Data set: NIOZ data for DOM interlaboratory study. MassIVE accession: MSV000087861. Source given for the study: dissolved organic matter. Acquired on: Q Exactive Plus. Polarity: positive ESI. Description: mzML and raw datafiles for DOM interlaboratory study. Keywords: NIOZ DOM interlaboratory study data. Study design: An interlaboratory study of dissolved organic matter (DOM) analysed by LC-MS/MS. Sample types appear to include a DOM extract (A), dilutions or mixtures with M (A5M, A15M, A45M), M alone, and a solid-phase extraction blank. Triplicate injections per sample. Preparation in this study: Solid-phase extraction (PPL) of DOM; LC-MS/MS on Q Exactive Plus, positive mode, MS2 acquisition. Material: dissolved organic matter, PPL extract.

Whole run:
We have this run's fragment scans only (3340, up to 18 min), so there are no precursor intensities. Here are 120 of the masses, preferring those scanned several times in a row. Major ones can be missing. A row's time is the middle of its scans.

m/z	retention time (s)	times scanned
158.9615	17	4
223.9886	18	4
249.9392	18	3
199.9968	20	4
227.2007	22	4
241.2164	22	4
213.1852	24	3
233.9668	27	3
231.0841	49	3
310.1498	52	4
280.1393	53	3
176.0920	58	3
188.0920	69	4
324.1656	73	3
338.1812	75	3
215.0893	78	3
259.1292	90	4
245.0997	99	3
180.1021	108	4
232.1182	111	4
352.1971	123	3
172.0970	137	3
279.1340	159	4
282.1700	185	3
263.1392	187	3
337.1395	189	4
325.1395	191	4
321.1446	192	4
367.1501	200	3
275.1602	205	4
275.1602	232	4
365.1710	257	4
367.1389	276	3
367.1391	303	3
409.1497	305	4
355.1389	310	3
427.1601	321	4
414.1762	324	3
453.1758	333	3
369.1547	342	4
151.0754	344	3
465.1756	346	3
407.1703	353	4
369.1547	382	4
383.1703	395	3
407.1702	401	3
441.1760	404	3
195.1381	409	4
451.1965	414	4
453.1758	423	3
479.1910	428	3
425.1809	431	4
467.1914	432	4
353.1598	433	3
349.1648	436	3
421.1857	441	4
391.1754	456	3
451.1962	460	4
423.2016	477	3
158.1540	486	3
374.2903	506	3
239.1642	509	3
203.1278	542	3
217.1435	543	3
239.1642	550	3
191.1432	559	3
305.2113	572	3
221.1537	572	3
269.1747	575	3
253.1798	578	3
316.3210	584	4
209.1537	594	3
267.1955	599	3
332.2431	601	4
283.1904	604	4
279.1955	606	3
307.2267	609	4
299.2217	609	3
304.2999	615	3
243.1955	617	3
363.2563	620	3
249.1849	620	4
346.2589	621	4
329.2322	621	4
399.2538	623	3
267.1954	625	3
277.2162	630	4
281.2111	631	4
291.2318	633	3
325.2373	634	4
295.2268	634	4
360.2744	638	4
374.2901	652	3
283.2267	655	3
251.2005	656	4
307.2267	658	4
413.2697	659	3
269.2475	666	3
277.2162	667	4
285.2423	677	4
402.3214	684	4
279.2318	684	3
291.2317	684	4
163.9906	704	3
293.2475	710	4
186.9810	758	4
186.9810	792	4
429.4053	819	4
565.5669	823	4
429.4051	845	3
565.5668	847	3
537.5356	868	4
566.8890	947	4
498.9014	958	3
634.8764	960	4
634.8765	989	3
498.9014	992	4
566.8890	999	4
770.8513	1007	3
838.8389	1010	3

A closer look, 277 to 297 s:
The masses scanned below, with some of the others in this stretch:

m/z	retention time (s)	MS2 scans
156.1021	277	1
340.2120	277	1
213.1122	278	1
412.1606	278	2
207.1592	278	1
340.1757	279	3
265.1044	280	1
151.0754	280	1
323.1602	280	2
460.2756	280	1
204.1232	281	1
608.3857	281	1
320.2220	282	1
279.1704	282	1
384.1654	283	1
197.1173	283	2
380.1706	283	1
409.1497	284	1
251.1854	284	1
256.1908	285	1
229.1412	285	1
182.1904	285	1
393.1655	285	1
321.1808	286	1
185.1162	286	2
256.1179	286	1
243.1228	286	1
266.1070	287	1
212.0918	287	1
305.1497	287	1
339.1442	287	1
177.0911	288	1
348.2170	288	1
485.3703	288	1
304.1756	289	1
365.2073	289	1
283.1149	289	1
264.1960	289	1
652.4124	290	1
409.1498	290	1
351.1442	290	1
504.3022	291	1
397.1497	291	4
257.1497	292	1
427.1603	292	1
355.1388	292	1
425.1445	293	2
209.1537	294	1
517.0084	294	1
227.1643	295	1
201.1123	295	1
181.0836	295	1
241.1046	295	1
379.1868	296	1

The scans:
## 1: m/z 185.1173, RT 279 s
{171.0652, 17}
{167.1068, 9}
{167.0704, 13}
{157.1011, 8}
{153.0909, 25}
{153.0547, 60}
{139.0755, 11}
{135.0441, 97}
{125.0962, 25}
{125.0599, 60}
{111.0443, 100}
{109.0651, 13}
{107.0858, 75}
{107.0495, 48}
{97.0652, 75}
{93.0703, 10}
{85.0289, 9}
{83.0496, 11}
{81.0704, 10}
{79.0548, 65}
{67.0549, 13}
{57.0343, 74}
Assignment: Likely formula C10H16O3 ([M+H]+, ion C10H17O3+).
Fragment ions:
167.1068 = C10H15O2+
153.0909 = C9H13O2+
139.0755 = C8H11O2+
125.0962 = C8H13O+
125.0599 = C7H9O2+
111.0443 = C6H7O2+
109.0651 = C7H9O+
107.0858 = C8H11+
107.0495 = C7H7O+
97.0652 = C6H9O+
93.0703 = C7H9+
85.0289 = C4H5O2+
83.0496 = C5H7O+
81.0704 = C6H9+
79.0548 = C6H7+
67.0549 = C5H7+
57.0343 = C3H5O+

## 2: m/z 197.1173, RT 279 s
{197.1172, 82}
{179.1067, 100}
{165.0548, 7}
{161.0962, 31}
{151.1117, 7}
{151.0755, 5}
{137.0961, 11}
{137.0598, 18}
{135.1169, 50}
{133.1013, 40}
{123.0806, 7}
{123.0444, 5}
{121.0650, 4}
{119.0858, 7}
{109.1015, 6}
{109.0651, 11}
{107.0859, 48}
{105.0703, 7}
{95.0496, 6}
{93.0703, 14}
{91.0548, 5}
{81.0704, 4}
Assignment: Putatively Loliolide (C11H16O3, [M+H]+): CC1(C)CC(O)CC2(C)OC(=O)C=C12. Class: Organoheterocyclic compounds > Benzofurans.
Fragment ions:
197.1172 = C11H17O3+ (precursor)
179.1067 = C11H15O2+
161.0962 = C11H13O+
151.1117 = C10H15O+
151.0755 = C9H11O2+
137.0961 = C9H13O+
137.0598 = C8H9O2+
135.1169 = C10H15+
133.1013 = C10H13+
123.0806 = C8H11O+
123.0444 = C7H7O2+
121.0650 = C8H9O+
119.0858 = C9H11+
109.1015 = C8H13+
109.0651 = C7H9O+
107.0859 = C8H11+
105.0703 = C8H9+
95.0496 = C6H7O+
93.0703 = C7H9+
91.0548 = C7H7+
81.0704 = C6H9+

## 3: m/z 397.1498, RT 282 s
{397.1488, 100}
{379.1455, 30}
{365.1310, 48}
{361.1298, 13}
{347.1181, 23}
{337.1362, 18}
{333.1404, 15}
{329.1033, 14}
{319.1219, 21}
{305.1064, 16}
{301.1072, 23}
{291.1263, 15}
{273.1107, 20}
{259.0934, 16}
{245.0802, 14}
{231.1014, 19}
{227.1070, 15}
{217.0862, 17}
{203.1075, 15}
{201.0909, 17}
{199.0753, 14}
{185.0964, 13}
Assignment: Likely formula C19H24O9 ([M+H]+, ion C19H25O9+).
Fragment ions:
397.1488 = C19H25O9+ (precursor)
361.1298 = C19H21O7+
329.1033 = C18H17O6+
301.1072 = C17H17O5+
231.1014 = C14H15O3+
227.1070 = C15H15O2+
217.0862 = C13H13O3+
203.1075 = C13H15O2+
201.0909 = C13H13O2+
199.0753 = C13H11O2+
185.0964 = C13H13O+

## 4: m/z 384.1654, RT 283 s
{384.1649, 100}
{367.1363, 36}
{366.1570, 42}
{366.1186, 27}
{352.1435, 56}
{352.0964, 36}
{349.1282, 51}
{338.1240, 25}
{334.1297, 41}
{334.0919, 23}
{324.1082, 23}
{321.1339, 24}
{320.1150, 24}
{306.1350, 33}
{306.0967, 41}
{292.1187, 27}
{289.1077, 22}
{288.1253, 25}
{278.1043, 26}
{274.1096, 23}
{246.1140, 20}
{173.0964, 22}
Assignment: Composition C18H26NO8+; not identified further.
Fragment ions:
384.1649 = C18H26NO8+ (precursor)
366.1570 = C18H24NO7+
349.1282 = C18H21O7+
338.1240 = C16H20NO7+
334.1297 = C17H20NO6+
324.1082 = C15H18NO7+
321.1339 = C17H21O6+
306.1350 = C16H20NO5+
292.1187 = C15H18NO5+
289.1077 = C16H17O5+
246.1140 = C14H16NO3+
173.0964 = C12H13O+

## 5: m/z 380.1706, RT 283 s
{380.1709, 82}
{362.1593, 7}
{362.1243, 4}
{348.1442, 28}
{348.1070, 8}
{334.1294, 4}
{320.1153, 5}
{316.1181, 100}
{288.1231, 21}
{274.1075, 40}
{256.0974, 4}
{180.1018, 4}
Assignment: Composition C19H26NO7+; not identified further.
Fragment ions:
380.1709 = C19H26NO7+ (precursor)
348.1442 = C18H22NO6+
334.1294 = C17H20NO6+
316.1181 = C17H18NO5+
288.1231 = C16H18NO4+
274.1075 = C15H16NO4+
180.1018 = C10H14NO2+

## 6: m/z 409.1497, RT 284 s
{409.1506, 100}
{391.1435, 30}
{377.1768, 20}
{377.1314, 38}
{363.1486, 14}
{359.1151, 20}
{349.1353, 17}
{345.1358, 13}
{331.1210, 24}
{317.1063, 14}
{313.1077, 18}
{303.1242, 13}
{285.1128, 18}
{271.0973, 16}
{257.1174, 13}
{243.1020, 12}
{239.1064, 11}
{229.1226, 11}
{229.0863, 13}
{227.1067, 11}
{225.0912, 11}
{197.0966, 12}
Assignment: Likely formula C20H24O9 ([M+H]+, ion C20H25O9+).
Fragment ions:
409.1506 = C20H25O9+ (precursor)
313.1077 = C18H17O5+
303.1242 = C17H19O5+
285.1128 = C17H17O4+
271.0973 = C16H15O4+
257.1174 = C16H17O3+
243.1020 = C15H15O3+
229.1226 = C15H17O2+
229.0863 = C14H13O3+
227.1067 = C15H15O2+
225.0912 = C15H13O2+
197.0966 = C14H13O+

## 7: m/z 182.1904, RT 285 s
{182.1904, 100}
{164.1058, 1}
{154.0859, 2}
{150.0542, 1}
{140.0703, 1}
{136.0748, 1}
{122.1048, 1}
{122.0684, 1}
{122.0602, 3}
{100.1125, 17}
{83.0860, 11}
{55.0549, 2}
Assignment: Composition C12H24N+; not identified further.
Fragment ions:
182.1904 = C12H24N+ (precursor)
100.1125 = C6H14N+
83.0860 = C6H11+
55.0549 = C4H7+

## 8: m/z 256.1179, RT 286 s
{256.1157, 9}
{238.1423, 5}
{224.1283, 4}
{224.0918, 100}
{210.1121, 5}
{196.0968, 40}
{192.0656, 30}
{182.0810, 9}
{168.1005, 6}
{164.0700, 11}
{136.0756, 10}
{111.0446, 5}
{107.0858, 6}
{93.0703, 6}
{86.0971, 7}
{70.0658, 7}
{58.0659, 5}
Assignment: Likely formula C12H17NO5 ([M+H]+, ion C12H18NO5+).
Fragment ions:
256.1157 = C12H18NO5+ (precursor)
224.0918 = C11H14NO4+
196.0968 = C10H14NO3+
192.0656 = C10H10NO3+
182.0810 = C9H12NO3+
136.0756 = C8H10NO+
111.0446 = C6H7O2+
107.0858 = C8H11+
93.0703 = C7H9+
86.0971 = C5H12N+
70.0658 = C4H8N+
58.0659 = C3H8N+
Candidates for C12H17NO5 [M+H]+, with the chance of each:
COC(=O)CCC1(C)C=C(CC(=O)OC)NC1=O (0.08)
COC(=O)C=C1CNC(=O)C1(C)CCC(=O)OC (0.06)
COC(=O)CCC1C(=O)NC2(C)OC(=O)CC12C (0.04)
not listed (0.82)

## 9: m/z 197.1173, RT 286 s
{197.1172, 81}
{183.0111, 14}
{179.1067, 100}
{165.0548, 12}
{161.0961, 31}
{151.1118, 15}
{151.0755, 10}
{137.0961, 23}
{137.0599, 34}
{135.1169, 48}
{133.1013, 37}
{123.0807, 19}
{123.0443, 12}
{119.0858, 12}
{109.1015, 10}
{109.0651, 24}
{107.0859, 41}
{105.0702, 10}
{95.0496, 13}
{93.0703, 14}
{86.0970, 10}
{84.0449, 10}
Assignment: Mass differences fit H2O to 179.1067, 2 H2O to 161.0961, C2H4O2 to 137.0961, CH2O2 + H2O to 133.1013. By mass alone: 151.1118 C10H15O+, 137.0961 C9H13O+, 135.1169 C10H15+, 133.1013 C10H13+, 123.0807 C8H11O+, 123.0443 C7H7O2+, 119.0858 C9H11+, 109.1015 C8H13+, 109.0651 C7H9O+, 107.0859 C8H11+, 105.0702 C8H9+, 95.0496 C6H7O+, 93.0703 C7H9+, 86.0970 C5H12N+. No confident formula. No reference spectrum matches.

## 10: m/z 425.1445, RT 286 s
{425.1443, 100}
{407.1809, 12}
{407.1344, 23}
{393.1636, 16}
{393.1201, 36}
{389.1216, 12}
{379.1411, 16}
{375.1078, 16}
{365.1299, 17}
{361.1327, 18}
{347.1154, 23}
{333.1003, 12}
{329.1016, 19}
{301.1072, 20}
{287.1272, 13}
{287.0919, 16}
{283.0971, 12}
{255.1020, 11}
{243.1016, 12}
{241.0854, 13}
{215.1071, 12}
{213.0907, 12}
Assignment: Likely formula C20H24O10 ([M+H]+, ion C20H25O10+).
Fragment ions:
425.1443 = C20H25O10+ (precursor)
407.1344 = C20H23O9+
393.1201 = C19H21O9+
379.1411 = C19H23O8+
375.1078 = C19H19O8+
301.1072 = C17H17O5+
287.0919 = C16H15O5+
283.0971 = C17H15O4+
255.1020 = C16H15O3+
243.1016 = C15H15O3+
215.1071 = C14H15O2+
213.0907 = C14H13O2+

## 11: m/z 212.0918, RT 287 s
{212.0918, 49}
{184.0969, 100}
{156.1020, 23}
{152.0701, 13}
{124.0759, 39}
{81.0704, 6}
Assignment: Composition C10H14NO4+; not identified further.
Fragment ions:
212.0918 = C10H14NO4+ (precursor)
184.0969 = C9H14NO3+
156.1020 = C8H14NO2+
152.0701 = C8H10NO2+
124.0759 = C7H10NO+
81.0704 = C6H9+

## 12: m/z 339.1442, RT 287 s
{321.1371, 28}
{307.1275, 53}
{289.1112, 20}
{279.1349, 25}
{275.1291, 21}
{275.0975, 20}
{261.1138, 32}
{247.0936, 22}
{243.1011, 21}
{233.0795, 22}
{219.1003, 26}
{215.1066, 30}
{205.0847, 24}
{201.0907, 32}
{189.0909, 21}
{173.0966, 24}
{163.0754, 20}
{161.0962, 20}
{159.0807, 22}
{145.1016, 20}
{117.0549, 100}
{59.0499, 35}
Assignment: Mass differences fit CH2O2 + H2O to 275.1291, C6H12O6 to 159.0807. By mass alone: 161.0962 C11H13O+, 145.1016 C11H13+, 117.0549 C5H9O3+. No confident formula. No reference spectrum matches.

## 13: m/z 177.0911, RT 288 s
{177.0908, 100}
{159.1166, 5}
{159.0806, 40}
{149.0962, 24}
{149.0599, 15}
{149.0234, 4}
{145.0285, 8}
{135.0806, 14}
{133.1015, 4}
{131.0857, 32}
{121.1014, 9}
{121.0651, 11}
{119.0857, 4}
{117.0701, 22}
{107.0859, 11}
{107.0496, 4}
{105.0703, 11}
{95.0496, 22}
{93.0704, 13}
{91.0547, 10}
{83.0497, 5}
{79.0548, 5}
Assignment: Composition C11H13O2+; not identified further.
Fragment ions:
177.0908 = C11H13O2+ (precursor)
159.0806 = C11H11O+
149.0962 = C10H13O+
149.0599 = C9H9O2+
135.0806 = C9H11O+
133.1015 = C10H13+
131.0857 = C10H11+
121.1014 = C9H13+
121.0651 = C8H9O+
119.0857 = C9H11+
117.0701 = C9H9+
107.0859 = C8H11+
107.0496 = C7H7O+
105.0703 = C8H9+
95.0496 = C6H7O+
93.0704 = C7H9+
91.0547 = C7H7+
83.0497 = C5H7O+
79.0548 = C6H7+

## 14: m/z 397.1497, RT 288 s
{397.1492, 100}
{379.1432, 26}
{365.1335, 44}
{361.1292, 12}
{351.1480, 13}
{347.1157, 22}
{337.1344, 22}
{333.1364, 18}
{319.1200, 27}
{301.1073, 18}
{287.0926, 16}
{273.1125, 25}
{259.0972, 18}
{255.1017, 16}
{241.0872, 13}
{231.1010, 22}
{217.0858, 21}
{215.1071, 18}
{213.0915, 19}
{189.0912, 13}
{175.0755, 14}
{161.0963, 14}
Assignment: Likely formula C19H24O9 ([M+H]+, ion C19H25O9+).
Fragment ions:
397.1492 = C19H25O9+ (precursor)
361.1292 = C19H21O7+
301.1073 = C17H17O5+
287.0926 = C16H15O5+
273.1125 = C16H17O4+
259.0972 = C15H15O4+
255.1017 = C16H15O3+
217.0858 = C13H13O3+
215.1071 = C14H15O2+
213.0915 = C14H13O2+
189.0912 = C12H13O2+
175.0755 = C11H11O2+
161.0963 = C11H13O+

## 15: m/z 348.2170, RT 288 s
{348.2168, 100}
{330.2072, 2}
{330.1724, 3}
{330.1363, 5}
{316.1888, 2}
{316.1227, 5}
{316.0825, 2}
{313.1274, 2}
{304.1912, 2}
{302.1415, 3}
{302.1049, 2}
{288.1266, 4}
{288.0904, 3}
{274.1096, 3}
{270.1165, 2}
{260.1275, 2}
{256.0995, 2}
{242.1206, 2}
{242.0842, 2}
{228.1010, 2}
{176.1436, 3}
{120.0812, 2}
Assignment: Mass differences fit H2O to 330.2072. By mass alone: 120.0812 C8H10N+. Often a marker: 120.0812 (phenylalanine immonium); isomers are possible. No confident formula. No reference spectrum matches.

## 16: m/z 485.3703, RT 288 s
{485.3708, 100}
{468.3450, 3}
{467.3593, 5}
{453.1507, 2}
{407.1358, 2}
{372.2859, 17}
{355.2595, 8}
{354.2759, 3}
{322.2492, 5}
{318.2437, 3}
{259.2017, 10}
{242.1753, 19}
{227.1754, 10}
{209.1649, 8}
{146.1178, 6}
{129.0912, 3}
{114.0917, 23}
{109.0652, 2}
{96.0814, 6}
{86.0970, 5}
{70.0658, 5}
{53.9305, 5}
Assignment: Likely formula C25H48N4O5 ([M+H]+, ion C25H49N4O5+). Likely class: Carboxylic acids and derivatives.
Fragment ions:
485.3708 = C25H49N4O5+ (precursor)
468.3450 = C25H46N3O5+
467.3593 = C25H47N4O4+
372.2859 = C19H38N3O4+
355.2595 = C19H35N2O4+
354.2759 = C19H36N3O3+
322.2492 = C18H32N3O2+
259.2017 = C13H27N2O3+
242.1753 = C13H24NO3+
227.1754 = C12H23N2O2+
209.1649 = C12H21N2O+
146.1178 = C7H16NO2+
129.0912 = C7H13O2+
114.0917 = C6H12NO+
109.0652 = C7H9O+
96.0814 = C6H10N+
86.0970 = C5H12N+
70.0658 = C4H8N+
Candidates for C25H48N4O5 [M+H]+, with the chance of each:
COC(=O)CCCCCNC(=O)CCCCCNC(=O)CCCCCNC(=O)CCCCCN (in silico) (0.13)
not listed (0.87)

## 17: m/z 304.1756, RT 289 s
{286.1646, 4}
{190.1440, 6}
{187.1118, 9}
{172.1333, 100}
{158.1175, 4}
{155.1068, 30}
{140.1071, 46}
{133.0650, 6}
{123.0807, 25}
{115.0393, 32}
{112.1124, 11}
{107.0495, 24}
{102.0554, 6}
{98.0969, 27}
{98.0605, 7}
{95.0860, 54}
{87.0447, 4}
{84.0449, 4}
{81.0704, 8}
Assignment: Likely formula C14H25NO6 ([M+H]+, ion C14H26NO6+).
Fragment ions:
190.1440 = C9H20NO3+
187.1118 = C13H15O+
172.1333 = C9H18NO2+
158.1175 = C8H16NO2+
155.1068 = C9H15O2+
140.1071 = C8H14NO+
133.0650 = C9H9O+
123.0807 = C8H11O+
115.0393 = C5H7O3+
112.1124 = C7H14N+
107.0495 = C7H7O+
102.0554 = C4H8NO2+
98.0969 = C6H12N+
98.0605 = C5H8NO+
95.0860 = C7H11+
87.0447 = C4H7O2+
84.0449 = C4H6NO+
81.0704 = C6H9+

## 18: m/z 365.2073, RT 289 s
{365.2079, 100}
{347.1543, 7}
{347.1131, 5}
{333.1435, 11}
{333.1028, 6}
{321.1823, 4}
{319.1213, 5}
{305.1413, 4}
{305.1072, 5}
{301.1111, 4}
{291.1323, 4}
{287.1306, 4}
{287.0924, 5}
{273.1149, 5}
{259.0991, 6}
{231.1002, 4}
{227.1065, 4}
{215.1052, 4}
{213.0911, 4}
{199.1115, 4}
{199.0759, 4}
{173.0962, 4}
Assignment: By mass alone: 173.0962 C12H13O+. No confident formula. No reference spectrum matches.

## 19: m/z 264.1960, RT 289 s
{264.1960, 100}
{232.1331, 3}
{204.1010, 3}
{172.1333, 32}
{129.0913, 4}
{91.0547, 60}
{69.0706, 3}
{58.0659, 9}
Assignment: Likely formula C16H26NO2 ([M]+, ion C16H26NO2+).
Fragment ions:
264.1960 = C16H26NO2+ (precursor)
172.1333 = C9H18NO2+
129.0913 = C7H13O2+
91.0547 = C7H7+
69.0706 = C5H9+
58.0659 = C3H8N+
Candidates, with the chance of each:
COC(=O)CCCCC[N+](C)(C)Cc1ccccc1 as [M]+ (in silico) (0.21)
methyl 6-[benzyl(ethyl)amino]hexanoate, CCN(CCCCCC(=O)OC)Cc1ccccc1 as [M+H]+ (0.09)
not listed (0.70)

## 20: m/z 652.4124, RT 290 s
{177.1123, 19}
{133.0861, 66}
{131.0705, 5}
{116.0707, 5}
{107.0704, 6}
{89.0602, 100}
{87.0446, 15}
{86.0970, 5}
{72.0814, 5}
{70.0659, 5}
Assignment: Likely HO-PEG14-OH, OCCOCCOCCOCCOCCOCCOCCOCCOCCOCCOCCOCCOCCOCCO (C28H58O15, [M+NH4]+). Likely class: Organooxygen compounds.
Fragment ions:
177.1123 = C8H17O4+ (piece *CCOCCOCCOCCO)
133.0861 = C6H13O3+ (piece *CCOCCOCCO)
131.0705 = C6H11O3+
107.0704 = C4H11O3+ (piece *OCCOCCO)
89.0602 = C4H9O2+ (piece *CCOCCO)
87.0446 = C4H7O2+
Candidates for C28H58O15 [M+NH4]+, with the chance of each:
HO-PEG14-OH, OCCOCCOCCOCCOCCOCCOCCOCCOCCOCCOCCOCCOCCOCCO (0.82)
not listed (0.18)

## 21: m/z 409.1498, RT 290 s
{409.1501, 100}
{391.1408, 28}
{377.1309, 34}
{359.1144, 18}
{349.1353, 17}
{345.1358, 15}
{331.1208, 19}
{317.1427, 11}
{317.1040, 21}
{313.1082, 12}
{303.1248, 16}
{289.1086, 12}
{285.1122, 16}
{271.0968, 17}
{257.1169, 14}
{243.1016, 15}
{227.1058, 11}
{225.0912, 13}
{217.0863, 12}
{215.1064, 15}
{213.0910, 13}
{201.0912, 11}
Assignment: Mass differences fit H2O to 391.1408, CH2O2 + H2O to 345.1358. No confident formula. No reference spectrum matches.

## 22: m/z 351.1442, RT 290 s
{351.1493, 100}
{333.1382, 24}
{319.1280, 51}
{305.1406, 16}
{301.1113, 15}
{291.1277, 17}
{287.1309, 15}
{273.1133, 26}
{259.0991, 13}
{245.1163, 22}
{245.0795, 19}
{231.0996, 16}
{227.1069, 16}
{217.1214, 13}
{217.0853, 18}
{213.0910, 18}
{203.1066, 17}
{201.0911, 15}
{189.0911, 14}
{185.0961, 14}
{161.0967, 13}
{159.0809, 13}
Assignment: Mass differences fit CH2O2 to 305.1406, C6H10O5 to 189.0911. No confident formula. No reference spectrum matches.

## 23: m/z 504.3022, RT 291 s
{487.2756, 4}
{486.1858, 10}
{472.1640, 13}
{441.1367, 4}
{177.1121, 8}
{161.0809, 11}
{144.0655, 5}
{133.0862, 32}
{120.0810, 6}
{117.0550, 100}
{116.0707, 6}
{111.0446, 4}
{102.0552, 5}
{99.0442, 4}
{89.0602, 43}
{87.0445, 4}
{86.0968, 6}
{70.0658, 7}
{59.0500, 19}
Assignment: Tentatively COC(=O)COCCOCCOCCOCCOCCOCCOCCOCCOCCO (C21H42O12, [M+NH4]+). Likely class: Carboxylic acids and derivatives.
Fragment ions:
487.2756 = C21H43O12+
177.1121 = C8H17O4+
161.0809 = C7H13O4+
133.0862 = C6H13O3+
117.0550 = C5H9O3+
111.0446 = C6H7O2+
99.0442 = C5H7O2+
89.0602 = C4H9O2+
87.0445 = C4H7O2+
59.0500 = C3H7O+
Candidates for C21H42O12 [M+NH4]+, with the chance of each:
COC(=O)COCCOCCOCCOCCOCCOCCOCCOCCOCCO (0.58)
O=C(O)CCOCCOCCOCCOCCOCCOCCOCCOCCOCCO (0.04)
not listed (0.38)

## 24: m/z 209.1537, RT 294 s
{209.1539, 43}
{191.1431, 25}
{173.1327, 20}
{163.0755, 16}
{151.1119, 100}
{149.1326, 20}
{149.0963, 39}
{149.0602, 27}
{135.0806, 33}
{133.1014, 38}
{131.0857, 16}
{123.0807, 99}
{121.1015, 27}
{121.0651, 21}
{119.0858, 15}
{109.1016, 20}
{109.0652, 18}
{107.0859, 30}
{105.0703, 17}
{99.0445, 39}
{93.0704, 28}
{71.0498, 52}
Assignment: Composition C13H21O2+; not identified further.
Fragment ions:
209.1539 = C13H21O2+ (precursor)
191.1431 = C13H19O+
173.1327 = C13H17+
151.1119 = C10H15O+
149.1326 = C11H17+
149.0963 = C10H13O+
135.0806 = C9H11O+
133.1014 = C10H13+
131.0857 = C10H11+
123.0807 = C8H11O+
121.1015 = C9H13+
121.0651 = C8H9O+
119.0858 = C9H11+
109.1016 = C8H13+
109.0652 = C7H9O+
107.0859 = C8H11+
105.0703 = C8H9+
99.0445 = C5H7O2+
93.0704 = C7H9+
71.0498 = C4H7O+

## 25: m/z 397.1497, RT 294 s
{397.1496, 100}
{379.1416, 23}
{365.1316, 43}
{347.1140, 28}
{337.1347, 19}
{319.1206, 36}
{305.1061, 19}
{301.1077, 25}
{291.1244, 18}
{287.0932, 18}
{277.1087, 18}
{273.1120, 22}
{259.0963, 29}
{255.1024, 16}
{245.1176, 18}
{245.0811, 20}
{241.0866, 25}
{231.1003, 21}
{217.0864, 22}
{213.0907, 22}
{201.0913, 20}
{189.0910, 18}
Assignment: Likely formula C19H24O9 ([M+H]+, ion C19H25O9+).
Fragment ions:
397.1496 = C19H25O9+ (precursor)
347.1140 = C18H19O7+
301.1077 = C17H17O5+
291.1244 = C16H19O5+
287.0932 = C16H15O5+
277.1087 = C15H17O5+
273.1120 = C16H17O4+
259.0963 = C15H15O4+
255.1024 = C16H15O3+
245.1176 = C15H17O3+
245.0811 = C14H13O4+
217.0864 = C13H13O3+
213.0907 = C14H13O2+
201.0913 = C13H13O2+
189.0910 = C12H13O2+

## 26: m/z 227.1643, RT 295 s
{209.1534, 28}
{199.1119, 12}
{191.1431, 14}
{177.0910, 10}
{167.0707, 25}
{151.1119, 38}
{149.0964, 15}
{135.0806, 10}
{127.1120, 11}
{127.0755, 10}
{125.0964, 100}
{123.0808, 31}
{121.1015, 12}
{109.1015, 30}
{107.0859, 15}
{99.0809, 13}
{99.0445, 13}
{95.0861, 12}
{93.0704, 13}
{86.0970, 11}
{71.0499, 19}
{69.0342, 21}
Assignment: The ion is best explained as C13H23O3+.
Fragment ions:
209.1534 = C13H21O2+
191.1431 = C13H19O+
151.1119 = C10H15O+
149.0964 = C10H13O+
127.1120 = C8H15O+
127.0755 = C7H11O2+
125.0964 = C8H13O+
123.0808 = C8H11O+
121.1015 = C9H13+
109.1015 = C8H13+
107.0859 = C8H11+
99.0809 = C6H11O+
99.0445 = C5H7O2+
95.0861 = C7H11+
93.0704 = C7H9+
71.0499 = C4H7O+
69.0342 = C4H5O+

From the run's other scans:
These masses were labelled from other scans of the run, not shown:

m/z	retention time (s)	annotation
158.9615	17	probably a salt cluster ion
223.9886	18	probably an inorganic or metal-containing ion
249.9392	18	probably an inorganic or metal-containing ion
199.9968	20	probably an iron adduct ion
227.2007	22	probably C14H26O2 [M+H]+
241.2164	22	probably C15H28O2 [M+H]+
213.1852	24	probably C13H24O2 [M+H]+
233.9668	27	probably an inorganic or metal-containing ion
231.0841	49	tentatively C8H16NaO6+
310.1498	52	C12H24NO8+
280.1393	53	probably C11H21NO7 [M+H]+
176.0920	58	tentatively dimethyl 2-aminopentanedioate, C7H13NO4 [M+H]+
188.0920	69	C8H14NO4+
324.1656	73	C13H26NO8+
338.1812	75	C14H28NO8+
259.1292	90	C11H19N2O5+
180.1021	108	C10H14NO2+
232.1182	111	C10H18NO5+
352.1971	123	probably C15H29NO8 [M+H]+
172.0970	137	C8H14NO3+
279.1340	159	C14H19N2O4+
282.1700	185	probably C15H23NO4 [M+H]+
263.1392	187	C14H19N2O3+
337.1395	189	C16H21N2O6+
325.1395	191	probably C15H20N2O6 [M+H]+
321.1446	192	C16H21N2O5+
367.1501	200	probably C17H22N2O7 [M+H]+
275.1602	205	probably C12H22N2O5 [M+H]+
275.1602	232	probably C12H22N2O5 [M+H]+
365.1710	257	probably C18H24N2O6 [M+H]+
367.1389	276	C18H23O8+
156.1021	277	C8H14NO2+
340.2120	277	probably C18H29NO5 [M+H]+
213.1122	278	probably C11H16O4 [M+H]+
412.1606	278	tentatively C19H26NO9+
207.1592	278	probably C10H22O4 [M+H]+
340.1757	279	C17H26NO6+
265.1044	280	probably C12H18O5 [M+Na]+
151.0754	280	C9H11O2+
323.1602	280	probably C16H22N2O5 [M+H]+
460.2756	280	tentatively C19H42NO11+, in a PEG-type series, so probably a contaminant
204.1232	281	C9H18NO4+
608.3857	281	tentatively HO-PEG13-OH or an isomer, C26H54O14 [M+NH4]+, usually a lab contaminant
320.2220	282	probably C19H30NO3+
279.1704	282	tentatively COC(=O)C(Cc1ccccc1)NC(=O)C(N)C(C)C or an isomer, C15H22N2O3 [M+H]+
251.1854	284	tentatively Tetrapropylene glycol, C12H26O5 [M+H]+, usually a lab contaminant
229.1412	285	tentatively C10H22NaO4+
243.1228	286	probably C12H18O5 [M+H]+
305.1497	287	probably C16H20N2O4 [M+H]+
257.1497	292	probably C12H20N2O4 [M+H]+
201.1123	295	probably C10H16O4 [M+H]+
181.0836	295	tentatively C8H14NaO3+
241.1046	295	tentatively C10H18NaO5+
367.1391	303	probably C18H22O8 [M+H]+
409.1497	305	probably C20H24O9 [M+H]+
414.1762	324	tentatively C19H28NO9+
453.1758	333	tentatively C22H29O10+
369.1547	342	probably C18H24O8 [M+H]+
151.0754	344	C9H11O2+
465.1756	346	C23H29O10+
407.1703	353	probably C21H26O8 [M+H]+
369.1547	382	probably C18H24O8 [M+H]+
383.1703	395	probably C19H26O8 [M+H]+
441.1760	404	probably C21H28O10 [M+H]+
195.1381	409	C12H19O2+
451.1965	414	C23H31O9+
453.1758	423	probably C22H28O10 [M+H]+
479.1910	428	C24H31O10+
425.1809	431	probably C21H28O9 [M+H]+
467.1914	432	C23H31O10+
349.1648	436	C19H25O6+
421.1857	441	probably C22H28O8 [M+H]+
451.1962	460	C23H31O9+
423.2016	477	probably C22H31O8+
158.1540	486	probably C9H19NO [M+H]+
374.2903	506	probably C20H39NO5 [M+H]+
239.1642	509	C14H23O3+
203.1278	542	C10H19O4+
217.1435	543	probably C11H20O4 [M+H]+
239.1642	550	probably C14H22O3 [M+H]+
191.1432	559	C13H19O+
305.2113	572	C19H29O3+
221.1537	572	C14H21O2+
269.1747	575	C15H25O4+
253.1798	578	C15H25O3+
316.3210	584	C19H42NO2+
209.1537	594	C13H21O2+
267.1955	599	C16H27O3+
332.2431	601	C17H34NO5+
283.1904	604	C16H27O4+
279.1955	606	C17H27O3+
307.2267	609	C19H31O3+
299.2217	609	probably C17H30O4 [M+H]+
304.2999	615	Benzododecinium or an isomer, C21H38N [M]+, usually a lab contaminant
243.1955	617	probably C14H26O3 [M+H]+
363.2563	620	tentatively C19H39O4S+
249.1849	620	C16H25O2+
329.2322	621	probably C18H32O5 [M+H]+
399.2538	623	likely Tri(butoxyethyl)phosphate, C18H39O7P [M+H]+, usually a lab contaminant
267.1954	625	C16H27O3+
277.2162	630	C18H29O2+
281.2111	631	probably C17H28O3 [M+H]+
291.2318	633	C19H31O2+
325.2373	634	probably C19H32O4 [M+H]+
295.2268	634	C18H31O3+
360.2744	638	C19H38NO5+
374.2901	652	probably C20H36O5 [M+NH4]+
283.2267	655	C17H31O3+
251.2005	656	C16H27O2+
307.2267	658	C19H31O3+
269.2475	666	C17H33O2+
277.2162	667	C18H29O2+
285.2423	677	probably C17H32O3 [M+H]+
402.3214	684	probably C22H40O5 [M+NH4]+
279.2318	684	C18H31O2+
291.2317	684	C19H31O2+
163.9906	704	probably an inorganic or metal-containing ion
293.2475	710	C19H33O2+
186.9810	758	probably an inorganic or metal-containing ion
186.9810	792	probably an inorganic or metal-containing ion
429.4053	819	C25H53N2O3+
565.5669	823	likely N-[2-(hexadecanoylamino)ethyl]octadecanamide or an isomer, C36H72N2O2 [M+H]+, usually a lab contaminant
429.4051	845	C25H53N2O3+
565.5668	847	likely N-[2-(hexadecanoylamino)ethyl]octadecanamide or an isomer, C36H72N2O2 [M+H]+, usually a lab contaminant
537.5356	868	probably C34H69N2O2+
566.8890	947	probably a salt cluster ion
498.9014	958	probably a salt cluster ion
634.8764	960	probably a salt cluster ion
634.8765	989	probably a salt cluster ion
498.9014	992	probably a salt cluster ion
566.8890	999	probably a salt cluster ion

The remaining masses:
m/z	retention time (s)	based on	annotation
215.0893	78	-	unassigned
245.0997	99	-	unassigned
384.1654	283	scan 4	C18H26NO8+
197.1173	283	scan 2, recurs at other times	putatively Loliolide, C11H16O3 [M+H]+ (perhaps background, or a peak's tail)
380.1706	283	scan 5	C19H26NO7+
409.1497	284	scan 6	probably C20H24O9 [M+H]+
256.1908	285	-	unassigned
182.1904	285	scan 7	C12H24N+
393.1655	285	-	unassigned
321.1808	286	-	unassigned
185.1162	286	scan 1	probably C10H16O3 [M+H]+
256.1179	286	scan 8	probably C12H17NO5 [M+H]+
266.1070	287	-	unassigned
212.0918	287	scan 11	C10H14NO4+
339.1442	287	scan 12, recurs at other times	unassigned (perhaps background, or a peak's tail)
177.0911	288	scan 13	C11H13O2+
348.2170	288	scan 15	unassigned
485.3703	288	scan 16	probably C25H48N4O5 [M+H]+
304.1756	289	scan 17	probably C14H25NO6 [M+H]+
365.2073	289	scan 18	unassigned
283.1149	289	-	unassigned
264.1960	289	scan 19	probably C16H26NO2 [M]+
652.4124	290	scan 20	likely HO-PEG14-OH, C28H58O15 [M+NH4]+, usually a lab contaminant
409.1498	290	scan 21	unassigned
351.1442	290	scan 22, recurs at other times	unassigned (perhaps background, or a peak's tail)
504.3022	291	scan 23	tentatively COC(=O)COCCOCCOCCOCCOCCOCCOCCOCCOCCO, C21H42O12 [M+NH4]+, usually a lab contaminant
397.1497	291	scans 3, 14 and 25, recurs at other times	probably C19H24O9 [M+H]+ (perhaps background, or a peak's tail)
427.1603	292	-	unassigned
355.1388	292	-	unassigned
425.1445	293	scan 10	probably C20H24O10 [M+H]+
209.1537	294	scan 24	C13H21O2+
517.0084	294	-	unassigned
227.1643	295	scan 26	C13H23O3+
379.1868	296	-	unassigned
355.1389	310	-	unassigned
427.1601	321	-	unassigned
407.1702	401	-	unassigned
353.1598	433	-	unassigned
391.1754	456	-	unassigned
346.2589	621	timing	probably [M+NH4]+ of the molecule that gives 329.2322 (C18H32O5)
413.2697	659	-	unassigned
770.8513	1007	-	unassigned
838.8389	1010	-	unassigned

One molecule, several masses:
- At 621 s, 2 masses probably come from one molecule, C18H32O5: 329.2322 [M+H]+ and 346.2589 [M+NH4]+.